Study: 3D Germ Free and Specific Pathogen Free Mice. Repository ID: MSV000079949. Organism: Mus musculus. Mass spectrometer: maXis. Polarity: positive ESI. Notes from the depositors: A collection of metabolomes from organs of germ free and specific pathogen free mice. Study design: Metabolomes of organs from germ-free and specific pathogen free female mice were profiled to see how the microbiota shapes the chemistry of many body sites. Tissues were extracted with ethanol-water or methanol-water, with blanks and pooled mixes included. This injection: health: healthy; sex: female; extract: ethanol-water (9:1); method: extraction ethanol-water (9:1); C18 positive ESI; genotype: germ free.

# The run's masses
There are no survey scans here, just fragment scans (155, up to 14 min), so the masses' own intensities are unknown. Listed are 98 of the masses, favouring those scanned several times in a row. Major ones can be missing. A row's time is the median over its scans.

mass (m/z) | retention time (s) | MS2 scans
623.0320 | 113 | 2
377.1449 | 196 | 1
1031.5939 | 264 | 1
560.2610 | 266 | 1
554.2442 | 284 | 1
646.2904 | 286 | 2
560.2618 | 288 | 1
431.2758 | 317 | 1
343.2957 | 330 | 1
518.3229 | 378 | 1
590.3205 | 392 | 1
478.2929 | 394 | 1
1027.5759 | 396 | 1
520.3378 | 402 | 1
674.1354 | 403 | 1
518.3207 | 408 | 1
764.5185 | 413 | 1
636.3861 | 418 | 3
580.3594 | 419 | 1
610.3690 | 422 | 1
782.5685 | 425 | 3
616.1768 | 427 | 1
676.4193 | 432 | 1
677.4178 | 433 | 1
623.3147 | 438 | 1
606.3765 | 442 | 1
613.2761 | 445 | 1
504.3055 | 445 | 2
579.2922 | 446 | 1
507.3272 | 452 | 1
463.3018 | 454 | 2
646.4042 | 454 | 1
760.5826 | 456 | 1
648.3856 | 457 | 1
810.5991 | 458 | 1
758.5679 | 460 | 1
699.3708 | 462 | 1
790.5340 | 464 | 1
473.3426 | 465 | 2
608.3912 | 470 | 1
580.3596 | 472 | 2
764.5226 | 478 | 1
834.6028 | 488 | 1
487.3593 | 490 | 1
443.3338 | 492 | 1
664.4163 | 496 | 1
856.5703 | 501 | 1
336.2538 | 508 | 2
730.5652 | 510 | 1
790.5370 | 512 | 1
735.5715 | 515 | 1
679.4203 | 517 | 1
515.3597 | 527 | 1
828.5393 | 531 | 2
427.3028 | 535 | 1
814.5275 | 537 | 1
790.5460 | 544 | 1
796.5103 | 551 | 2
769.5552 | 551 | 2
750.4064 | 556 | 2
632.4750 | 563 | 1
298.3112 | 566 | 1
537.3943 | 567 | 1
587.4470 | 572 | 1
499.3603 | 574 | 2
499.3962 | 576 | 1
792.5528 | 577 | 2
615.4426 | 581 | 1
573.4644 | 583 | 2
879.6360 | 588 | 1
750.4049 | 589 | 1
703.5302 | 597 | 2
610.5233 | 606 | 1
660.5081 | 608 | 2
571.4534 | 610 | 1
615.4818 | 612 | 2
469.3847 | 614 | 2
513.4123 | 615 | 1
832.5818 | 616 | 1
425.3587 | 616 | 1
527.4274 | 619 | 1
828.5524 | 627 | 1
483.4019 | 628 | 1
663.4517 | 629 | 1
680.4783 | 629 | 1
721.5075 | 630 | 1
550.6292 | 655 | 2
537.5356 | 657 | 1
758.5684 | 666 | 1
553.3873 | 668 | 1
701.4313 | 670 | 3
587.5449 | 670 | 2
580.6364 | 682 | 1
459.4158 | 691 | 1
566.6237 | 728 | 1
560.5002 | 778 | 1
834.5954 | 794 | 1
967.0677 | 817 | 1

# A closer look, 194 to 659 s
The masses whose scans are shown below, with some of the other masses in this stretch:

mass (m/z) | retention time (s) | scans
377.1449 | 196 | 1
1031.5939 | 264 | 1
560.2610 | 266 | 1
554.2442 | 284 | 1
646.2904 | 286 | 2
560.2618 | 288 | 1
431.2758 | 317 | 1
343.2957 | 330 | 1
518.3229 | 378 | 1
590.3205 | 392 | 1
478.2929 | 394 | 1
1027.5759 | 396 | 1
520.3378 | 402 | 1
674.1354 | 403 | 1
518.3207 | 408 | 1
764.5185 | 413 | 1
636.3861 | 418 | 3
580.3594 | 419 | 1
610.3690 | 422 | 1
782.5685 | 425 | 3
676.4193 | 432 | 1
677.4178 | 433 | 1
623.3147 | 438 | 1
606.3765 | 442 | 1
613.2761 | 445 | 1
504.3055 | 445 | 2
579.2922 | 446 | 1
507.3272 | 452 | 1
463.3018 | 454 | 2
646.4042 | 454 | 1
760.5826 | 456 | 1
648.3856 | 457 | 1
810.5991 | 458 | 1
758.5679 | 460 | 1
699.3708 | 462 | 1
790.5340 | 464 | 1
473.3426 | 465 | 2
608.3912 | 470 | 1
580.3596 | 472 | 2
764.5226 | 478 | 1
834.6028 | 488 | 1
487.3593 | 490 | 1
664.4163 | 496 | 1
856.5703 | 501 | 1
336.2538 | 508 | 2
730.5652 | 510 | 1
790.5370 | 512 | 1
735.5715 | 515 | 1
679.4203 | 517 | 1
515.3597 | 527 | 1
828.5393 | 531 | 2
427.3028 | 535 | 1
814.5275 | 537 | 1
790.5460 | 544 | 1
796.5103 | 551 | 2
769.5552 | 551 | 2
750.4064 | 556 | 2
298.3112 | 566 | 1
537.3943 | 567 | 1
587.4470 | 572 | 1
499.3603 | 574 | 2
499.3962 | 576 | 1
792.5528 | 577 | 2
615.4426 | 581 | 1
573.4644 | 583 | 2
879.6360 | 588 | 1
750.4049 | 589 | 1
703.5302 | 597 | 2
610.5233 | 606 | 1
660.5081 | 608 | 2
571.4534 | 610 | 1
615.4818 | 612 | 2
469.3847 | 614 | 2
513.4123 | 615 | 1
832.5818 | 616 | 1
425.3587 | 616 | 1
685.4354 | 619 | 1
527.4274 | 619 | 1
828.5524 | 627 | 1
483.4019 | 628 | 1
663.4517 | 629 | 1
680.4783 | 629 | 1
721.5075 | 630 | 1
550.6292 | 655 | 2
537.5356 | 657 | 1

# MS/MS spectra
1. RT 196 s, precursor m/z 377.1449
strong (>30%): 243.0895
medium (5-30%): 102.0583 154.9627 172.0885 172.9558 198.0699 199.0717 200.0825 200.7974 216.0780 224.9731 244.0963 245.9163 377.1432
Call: [M+H]+ of C17H20N4O6; best candidate, uncertain: Riboflavin, Cc1cc2nc3c(=O)[nH]c(=O)nc-3n(CC(O)C(O)C(O)CO)c2cc1C. (p = 0.56). Likely class: Pteridines and derivatives.
Peak assignments: 172.0885 = C12H12O+• | 200.0825 = C11H10N3O+ | 243.0895 = C14H13NO3+• | 244.0963 = C14H14NO3+ | 377.1432 = C17H21N4O6+ (precursor)
Ranked candidates for C17H20N4O6 [M+H]+: Riboflavin, Cc1cc2nc3c(=O)[nH]c(=O)nc-3n(CC(O)C(O)C(O)CO)c2cc1C, p=0.56 | Cc1ccc2c(nc3c(=O)[nH]c(=O)nc-3n2CC(O)C(O)C(O)CO)c1C, p=0.10 | Cc1cc2nc3c(=O)n(O)c(=O)nc-3n(CC(O)C(O)CCO)c2cc1C (in silico), p=0.03 | something else, p=0.31

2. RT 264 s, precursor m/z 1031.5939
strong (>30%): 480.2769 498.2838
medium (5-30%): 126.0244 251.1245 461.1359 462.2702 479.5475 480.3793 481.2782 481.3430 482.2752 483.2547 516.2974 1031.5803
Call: Tentative composition C52H91N2O14S2+. (p = 0.81).
Peak assignments: 126.0244 = C5H6N2S+• | 1031.5803 = C52H91N2O14S2+ (precursor)

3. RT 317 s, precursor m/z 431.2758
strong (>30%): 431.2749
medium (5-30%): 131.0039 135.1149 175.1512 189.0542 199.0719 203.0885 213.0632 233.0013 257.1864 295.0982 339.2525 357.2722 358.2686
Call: Tentative composition C24H40NaO5+. A better scan would help confirm this.

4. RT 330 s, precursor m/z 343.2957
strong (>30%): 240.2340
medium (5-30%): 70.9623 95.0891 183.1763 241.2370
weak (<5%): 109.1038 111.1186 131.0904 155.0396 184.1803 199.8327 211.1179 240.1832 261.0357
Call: Tentative composition C19H39N2O3+.

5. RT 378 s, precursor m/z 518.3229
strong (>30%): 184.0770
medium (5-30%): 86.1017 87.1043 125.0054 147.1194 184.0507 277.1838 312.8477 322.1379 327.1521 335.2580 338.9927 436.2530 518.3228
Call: Composition C26H49NO7P+; not identified further. A better scan would help confirm this.

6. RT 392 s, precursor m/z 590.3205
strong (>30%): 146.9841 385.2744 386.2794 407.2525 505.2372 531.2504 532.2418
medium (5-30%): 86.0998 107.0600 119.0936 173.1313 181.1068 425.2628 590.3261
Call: Tentatively the lipid LPC 22:6 (C30H50NO7P, [M+Na]+). (p = 0.63).
Peak assignments: 146.9841 = C4H4O4P+ | 385.2744 = C25H37O3+ | 407.2525 = C18H41NaO6P+ | 531.2504 = C27H41NaO7P+ (loss of C3H9N) | 532.2418 = C26H40NNaO7P+ (loss of C4H10) | 590.3261 = C30H50NNaO7P+ (precursor)

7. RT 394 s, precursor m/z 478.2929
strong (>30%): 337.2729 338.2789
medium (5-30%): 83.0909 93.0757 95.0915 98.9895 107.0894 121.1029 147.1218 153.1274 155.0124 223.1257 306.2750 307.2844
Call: Lipid: LPE 18:2 (C23H44NO7P, [M+H]+).
Peak assignments: 153.1274 = C10H17O+ | 337.2729 = C21H37O3+

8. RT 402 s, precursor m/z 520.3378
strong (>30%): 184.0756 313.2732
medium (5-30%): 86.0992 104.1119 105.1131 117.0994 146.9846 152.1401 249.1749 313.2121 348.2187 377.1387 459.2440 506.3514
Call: Tentative composition C26H51NO7P+.

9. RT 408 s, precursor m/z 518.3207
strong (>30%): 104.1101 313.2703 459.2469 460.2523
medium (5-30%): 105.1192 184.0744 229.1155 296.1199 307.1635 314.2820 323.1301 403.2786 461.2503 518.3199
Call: Probably LPC 16:0, C24H50NO7P, as [M+Na]+.

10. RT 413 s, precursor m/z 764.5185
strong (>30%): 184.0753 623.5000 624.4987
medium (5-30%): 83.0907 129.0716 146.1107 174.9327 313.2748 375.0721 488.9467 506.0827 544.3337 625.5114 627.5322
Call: Tentative composition C41H76NNaO8P+.

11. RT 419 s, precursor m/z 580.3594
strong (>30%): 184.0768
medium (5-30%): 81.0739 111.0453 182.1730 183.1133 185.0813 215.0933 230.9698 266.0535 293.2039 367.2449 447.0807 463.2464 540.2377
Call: Tentative composition C28H55NO9P+. A better scan would help confirm this.

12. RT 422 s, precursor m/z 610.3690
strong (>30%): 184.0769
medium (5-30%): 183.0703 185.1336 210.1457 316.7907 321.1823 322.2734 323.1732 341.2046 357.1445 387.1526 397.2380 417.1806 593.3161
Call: Tentative composition C29H57NO10P+. A better scan would help confirm this.

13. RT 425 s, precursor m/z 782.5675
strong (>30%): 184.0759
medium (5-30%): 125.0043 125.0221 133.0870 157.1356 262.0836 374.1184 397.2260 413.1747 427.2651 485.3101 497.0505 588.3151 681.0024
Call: Probably PC 36:4, C44H80NO8P, as [M+H]+. (p = 0.74).
Peak assignments: 184.0759 = C12H10NO+ | 262.0836 = C10H17NO5P+ | 427.2651 = C30H35O2+

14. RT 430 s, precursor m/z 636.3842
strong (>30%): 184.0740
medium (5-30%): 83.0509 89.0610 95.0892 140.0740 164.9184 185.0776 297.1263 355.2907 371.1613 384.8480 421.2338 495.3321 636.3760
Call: Tentative composition C31H59NO10P+. A better scan would help confirm this.

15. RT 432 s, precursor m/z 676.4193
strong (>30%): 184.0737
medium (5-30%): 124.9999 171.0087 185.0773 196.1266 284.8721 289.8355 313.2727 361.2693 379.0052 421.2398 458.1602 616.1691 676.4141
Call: Tentative composition C34H63NO10P+.

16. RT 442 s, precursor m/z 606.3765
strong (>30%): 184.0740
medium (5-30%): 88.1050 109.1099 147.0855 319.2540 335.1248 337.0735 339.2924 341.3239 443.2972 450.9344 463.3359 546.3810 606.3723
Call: Tentative composition C30H57NO9P+. (p = 0.57).
Peak assignments: 184.0740 = C5H15NO4P+ | 335.1248 = C14H24O7P+ | 463.3359 = C28H48O3P+ | 606.3723 = C30H57NO9P+ (precursor)

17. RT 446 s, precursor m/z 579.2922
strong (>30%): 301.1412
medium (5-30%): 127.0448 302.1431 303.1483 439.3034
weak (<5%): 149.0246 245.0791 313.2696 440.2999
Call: Tentative composition C32H44NaO8+. A better scan would help confirm this. (p = 0.83).
Peak assignments: 301.1412 = C16H22NaO4+

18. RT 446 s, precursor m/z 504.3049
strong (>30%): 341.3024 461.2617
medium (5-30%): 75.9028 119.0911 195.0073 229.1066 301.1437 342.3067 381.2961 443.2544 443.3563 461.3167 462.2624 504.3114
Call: Tentatively the lipid LPE 18:0 (C23H48NO7P, [M+Na]+).

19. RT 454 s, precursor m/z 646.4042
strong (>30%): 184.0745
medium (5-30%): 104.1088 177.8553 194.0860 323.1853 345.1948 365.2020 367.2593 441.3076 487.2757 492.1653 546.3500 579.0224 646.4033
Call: Tentative composition C33H61NO9P+. A better scan would help confirm this.

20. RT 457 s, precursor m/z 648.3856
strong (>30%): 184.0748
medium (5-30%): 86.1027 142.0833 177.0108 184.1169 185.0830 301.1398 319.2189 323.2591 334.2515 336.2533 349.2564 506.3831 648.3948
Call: Tentative composition C32H59NO10P+. (p = 0.57). Likely class: Glycerophospholipids.
Peak assignments: 184.0748 = C12H10NO+ | 185.0830 = C12H11NO+• | 301.1398 = C11H26O7P+ | 323.2591 = C20H35O3+ | 336.2533 = C20H34NO3+ | 349.2564 = C18H37O6+ | 506.3831 = C30H52NO5+ | 648.3948 = C32H59NO10P+ (precursor)

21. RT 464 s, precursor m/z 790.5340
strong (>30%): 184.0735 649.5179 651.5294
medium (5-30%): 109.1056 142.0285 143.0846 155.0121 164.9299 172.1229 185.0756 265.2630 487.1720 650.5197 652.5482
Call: Precursor ion composition C45H77NO8P+; no structure assigned.
Peak assignments: 143.0846 = C11H11+ | 184.0735 = C5H15NO4P+ | 649.5179 = C43H69O4+

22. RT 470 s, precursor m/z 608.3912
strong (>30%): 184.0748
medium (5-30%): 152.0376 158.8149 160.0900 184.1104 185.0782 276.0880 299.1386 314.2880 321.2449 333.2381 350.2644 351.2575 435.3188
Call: Probably PC 22:1;O, C30H58NO9P, as [M+H]+. A better scan would help confirm this. (p = 0.70).
Peak assignments: 184.0748 = C12H10NO+ | 184.1104 = C6H19NO3P+ | 276.0880 = C14H14NO5+ | 321.2449 = C23H31N+•

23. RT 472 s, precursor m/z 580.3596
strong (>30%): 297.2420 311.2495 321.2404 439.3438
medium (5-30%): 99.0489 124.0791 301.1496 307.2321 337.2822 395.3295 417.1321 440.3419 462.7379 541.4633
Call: Tentative composition C28H55NO9P+.

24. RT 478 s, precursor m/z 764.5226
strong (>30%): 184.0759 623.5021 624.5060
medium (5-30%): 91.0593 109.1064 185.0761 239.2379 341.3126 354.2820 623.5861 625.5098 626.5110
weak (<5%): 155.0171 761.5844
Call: Composition C43H75NO8P+; not identified further.

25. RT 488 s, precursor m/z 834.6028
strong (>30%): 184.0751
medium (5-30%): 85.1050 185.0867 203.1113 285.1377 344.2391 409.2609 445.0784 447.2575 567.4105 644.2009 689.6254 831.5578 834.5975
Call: Probably PC 40:6, C48H84NO8P, as [M+H]+. (p = 0.73).
Peak assignments: 184.0751 = C12H10NO+ | 344.2391 = C25H30N+ | 834.5975 = C48H85NO8P+ (precursor)

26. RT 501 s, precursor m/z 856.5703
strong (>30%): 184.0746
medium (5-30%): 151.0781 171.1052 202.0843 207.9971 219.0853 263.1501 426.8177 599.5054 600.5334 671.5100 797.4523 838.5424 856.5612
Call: Tentative composition C46H83NO11P+. (p = 0.59).
Peak assignments: 171.1052 = C12H13N+• | 202.0843 = C5H17NO5P+ | 219.0853 = C9H15O6+ | 263.1501 = C12H23O6+ | 599.5054 = C39H67O4+ | 600.5334 = C39H70NO3+

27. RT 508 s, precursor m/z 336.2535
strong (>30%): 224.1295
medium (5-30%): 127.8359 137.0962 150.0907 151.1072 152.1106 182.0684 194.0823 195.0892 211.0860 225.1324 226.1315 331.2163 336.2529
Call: Composition C20H34NO3+; not identified further. (p = 0.99).
Peak assignments: 137.0962 = C9H13O+ | 150.0907 = C9H12NO+ | 194.0823 = C10H12NO3+ | 195.0892 = C10H13NO3+• | 224.1295 = C12H18NO3+ | 336.2529 = C20H34NO3+ (precursor)

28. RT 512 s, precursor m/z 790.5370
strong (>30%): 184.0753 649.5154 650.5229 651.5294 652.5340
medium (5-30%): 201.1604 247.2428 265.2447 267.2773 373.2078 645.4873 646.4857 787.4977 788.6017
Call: Tentative composition C45H77NO8P+.

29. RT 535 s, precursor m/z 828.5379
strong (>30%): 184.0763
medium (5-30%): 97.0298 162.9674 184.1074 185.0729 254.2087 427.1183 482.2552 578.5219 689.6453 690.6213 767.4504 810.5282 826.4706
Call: Ion C44H79NO11P+, likely [M+H]+ of C44H78NO11P; structure open. (p = 0.77). Likely class: Glycerophospholipids.
Peak assignments: 184.0763 = C12H10NO+ | 810.5282 = C44H77NO10P+ (loss of H2O)

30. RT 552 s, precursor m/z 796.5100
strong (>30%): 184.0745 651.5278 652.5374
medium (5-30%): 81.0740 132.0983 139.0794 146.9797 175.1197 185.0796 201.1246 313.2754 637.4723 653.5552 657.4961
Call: Tentative composition C43H75NO10P+. A better scan would help confirm this.

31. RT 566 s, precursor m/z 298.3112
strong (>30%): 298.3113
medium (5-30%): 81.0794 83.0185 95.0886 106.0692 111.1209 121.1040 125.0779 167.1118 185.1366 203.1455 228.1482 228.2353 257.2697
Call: Tentative composition C19H40NO+. A better scan would help confirm this. Some main peaks are unassigned, so the spectrum may be mixed.

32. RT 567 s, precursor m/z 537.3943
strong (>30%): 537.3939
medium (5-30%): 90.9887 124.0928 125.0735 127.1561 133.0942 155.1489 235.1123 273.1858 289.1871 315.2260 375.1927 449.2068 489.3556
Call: Tentative composition C35H53O4+.

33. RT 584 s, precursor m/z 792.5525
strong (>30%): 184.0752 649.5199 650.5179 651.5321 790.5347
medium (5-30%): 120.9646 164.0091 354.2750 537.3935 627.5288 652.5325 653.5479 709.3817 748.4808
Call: Tentative composition C45H79NO8P+. (p = 0.89). Likely class: Glycerophospholipids.
Peak assignments: 184.0752 = C12H10NO+ | 354.2750 = C17H41NO4P+ | 653.5479 = C43H73O4+

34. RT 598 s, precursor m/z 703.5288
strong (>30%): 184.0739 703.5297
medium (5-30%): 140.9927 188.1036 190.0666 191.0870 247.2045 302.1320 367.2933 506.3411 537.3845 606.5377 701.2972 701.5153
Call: No confident match or formula.

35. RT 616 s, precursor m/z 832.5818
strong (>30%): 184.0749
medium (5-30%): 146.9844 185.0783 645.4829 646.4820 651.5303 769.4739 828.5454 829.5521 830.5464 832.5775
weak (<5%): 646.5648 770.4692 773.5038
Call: Ion C48H83NO8P+, likely [M+H]+ of C48H82NO8P; structure open. (p = 0.90). Likely class: Glycerophospholipids.
Peak assignments: 146.9844 = C4H4O4P+ | 184.0749 = C12H10NO+ | 645.4829 = C36H70O7P+ | 646.4820 = C35H69NO7P+ | 832.5775 = C48H83NO8P+ (precursor)

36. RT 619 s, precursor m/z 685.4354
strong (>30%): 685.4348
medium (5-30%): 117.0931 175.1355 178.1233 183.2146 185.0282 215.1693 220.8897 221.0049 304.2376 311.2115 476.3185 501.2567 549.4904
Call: Composition C42H63NaO4P+; not identified further. Another ion of the same compound would help confirm this.

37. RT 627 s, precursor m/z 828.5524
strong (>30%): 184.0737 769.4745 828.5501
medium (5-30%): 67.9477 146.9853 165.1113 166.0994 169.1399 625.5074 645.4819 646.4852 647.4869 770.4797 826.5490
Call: Probably PC 40:9, C48H78NO8P, as [M+H]+. (p = 0.74).
Peak assignments: 165.1113 = C7H17O4+ | 184.0737 = C5H15NO4P+ | 646.4852 = C42H64NO4+ | 770.4797 = C44H69NO8P+ (loss of C4H10) | 828.5501 = C48H79NO8P+ (precursor)

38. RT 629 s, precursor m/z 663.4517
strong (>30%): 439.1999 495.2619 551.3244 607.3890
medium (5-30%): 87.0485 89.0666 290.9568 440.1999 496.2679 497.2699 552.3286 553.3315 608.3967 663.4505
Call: [M+H]+ of C42H63O4P, probably Tris(2,4-di-tert-butylphenyl)phosphate, CC(C)(C)c1ccc(OP(=O)(Oc2ccc(C(C)(C)C)cc2C(C)(C)C)Oc2ccc(C(C)(C)C)cc2C(C)(C)C)c(C(C)(C)C)c1.

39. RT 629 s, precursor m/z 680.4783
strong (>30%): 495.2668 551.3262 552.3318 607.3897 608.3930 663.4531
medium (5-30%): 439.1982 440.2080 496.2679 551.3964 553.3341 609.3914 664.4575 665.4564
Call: Elutes with scan 38, and the two masses fit one molecule, C42H63O4P, as [M+H]+ there and [M+NH4]+ here. [M+NH4]+ of C42H63O4P, probably Tris(2,4-di-tert-butylphenyl)phosphate, CC(C)(C)c1ccc(OP(=O)(Oc2ccc(C(C)(C)C)cc2C(C)(C)C)Oc2ccc(C(C)(C)C)cc2C(C)(C)C)c(C(C)(C)C)c1. (p = 0.79). Likely class: Organic phosphoric acids and derivatives.
Peak assignments: 495.2668 = C30H40O4P+ | 551.3262 = C34H48O4P+ | 607.3897 = C38H56O4P+ (loss of C4H11N) | 663.4531 = C42H64O4P+ (loss of NH3) | 665.4564 = C41H64NO4P+•
Ranked candidates for C42H63O4P [M+NH4]+: Tris(2,4-di-tert-butylphenyl)phosphate, CC(C)(C)c1ccc(OP(=O)(Oc2ccc(C(C)(C)C)cc2C(C)(C)C)Oc2ccc(C(C)(C)C)cc2C(C)(C)C)c(C(C)(C)C)c1, p=0.79 | something else, p=0.21

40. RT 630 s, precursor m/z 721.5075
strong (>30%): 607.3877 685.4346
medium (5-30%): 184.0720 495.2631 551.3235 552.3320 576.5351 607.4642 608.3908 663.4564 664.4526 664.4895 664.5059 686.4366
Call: Tentative composition C44H70N2O4P+. Another ion of the same compound would help confirm this.

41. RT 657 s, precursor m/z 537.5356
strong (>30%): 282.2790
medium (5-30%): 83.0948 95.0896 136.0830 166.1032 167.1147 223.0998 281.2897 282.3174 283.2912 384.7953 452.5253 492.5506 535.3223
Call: Tentative composition C34H69N2O2+. Some main peaks are unassigned, so the spectrum may be mixed.

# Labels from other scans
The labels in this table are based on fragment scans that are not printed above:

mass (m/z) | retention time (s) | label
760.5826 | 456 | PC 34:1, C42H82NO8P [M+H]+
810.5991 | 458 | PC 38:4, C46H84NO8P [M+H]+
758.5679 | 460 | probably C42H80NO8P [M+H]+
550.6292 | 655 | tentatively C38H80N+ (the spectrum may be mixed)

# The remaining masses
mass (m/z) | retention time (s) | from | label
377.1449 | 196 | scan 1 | tentatively Riboflavin, C17H20N4O6 [M+H]+
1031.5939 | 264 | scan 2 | tentatively C52H91N2O14S2+
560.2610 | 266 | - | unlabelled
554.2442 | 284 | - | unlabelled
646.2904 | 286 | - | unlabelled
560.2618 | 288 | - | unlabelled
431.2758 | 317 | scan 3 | tentatively C24H40NaO5+
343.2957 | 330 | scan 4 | tentatively C19H39N2O3+
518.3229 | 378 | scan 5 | probably C26H49NO7P+
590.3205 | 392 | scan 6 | tentatively LPC 22:6, C30H50NO7P [M+Na]+
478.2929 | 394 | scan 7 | LPE 18:2, C23H44NO7P [M+H]+
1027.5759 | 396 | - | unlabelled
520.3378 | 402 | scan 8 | tentatively C26H51NO7P+
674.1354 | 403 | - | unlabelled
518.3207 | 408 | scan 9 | likely LPC 16:0, C24H50NO7P [M+Na]+
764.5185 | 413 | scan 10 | tentatively C41H76NNaO8P+
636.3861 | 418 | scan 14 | tentatively C31H59NO10P+
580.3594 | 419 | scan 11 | tentatively C28H55NO9P+
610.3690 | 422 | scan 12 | tentatively C29H57NO10P+
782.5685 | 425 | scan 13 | likely PC 36:4, C44H80NO8P [M+H]+
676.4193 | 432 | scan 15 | tentatively C34H63NO10P+
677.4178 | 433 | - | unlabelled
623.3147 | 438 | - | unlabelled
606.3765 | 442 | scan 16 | tentatively C30H57NO9P+
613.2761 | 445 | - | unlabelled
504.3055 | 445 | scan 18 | tentatively LPE 18:0, C23H48NO7P [M+Na]+
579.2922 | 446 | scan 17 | tentatively C32H44NaO8+
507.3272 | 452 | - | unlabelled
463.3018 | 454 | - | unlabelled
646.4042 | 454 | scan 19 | tentatively C33H61NO9P+
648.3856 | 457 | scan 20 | tentatively C32H59NO10P+
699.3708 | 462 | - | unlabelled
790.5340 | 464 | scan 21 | C45H77NO8P+
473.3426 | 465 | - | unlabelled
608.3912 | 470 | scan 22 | likely PC 22:1;O, C30H58NO9P [M+H]+
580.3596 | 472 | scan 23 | tentatively C28H55NO9P+
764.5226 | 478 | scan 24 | probably C43H75NO8P+
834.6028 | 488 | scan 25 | likely PC 40:6, C48H84NO8P [M+H]+
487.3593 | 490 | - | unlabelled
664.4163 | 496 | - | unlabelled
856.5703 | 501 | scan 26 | tentatively C46H83NO11P+
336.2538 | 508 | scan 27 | C20H34NO3+
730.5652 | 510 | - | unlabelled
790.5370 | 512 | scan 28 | tentatively C45H77NO8P+
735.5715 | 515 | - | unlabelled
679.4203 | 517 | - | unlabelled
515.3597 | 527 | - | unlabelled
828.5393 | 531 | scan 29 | probably C44H78NO11P [M+H]+
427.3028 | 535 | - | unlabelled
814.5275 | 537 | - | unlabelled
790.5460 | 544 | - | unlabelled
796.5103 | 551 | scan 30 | tentatively C43H75NO10P+
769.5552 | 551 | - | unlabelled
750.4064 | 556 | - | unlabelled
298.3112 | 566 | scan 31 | tentatively C19H40NO+ (the spectrum may be mixed)
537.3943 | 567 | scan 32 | tentatively C35H53O4+
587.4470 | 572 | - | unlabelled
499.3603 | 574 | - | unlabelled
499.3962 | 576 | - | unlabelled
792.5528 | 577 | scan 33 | tentatively C45H79NO8P+
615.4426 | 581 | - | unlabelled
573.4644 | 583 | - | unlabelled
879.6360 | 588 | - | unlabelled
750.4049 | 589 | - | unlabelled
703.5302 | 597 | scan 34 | unlabelled
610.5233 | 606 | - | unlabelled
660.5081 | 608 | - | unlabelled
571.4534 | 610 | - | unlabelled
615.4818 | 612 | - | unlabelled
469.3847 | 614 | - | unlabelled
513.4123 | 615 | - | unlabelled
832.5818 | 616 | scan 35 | probably C48H82NO8P [M+H]+
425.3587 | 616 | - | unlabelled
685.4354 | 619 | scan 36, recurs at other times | probably C42H63NaO4P+ (perhaps background, or a peak's tail)
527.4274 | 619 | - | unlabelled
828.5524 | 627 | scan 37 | likely PC 40:9, C48H78NO8P [M+H]+
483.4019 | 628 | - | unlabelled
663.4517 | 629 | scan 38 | likely Tris(2,4-di-tert-butylphenyl)phosphate, C42H63O4P [M+H]+, usually a lab contaminant
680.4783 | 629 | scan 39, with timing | probably [M+NH4]+ of the molecule that gives 663.4517 (likely Tris(2,4-di-tert-butylphenyl)phosphate), usually a lab contaminant
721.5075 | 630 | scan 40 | tentatively C44H70N2O4P+
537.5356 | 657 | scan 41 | tentatively C34H69N2O2+ (the spectrum may be mixed)

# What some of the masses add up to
- At 629 s, 2 masses probably come from one molecule, likely Tris(2,4-di-tert-butylphenyl)phosphate (C42H63O4P), usually a lab contaminant: 663.4517 [M+H]+ and 680.4783 [M+NH4]+.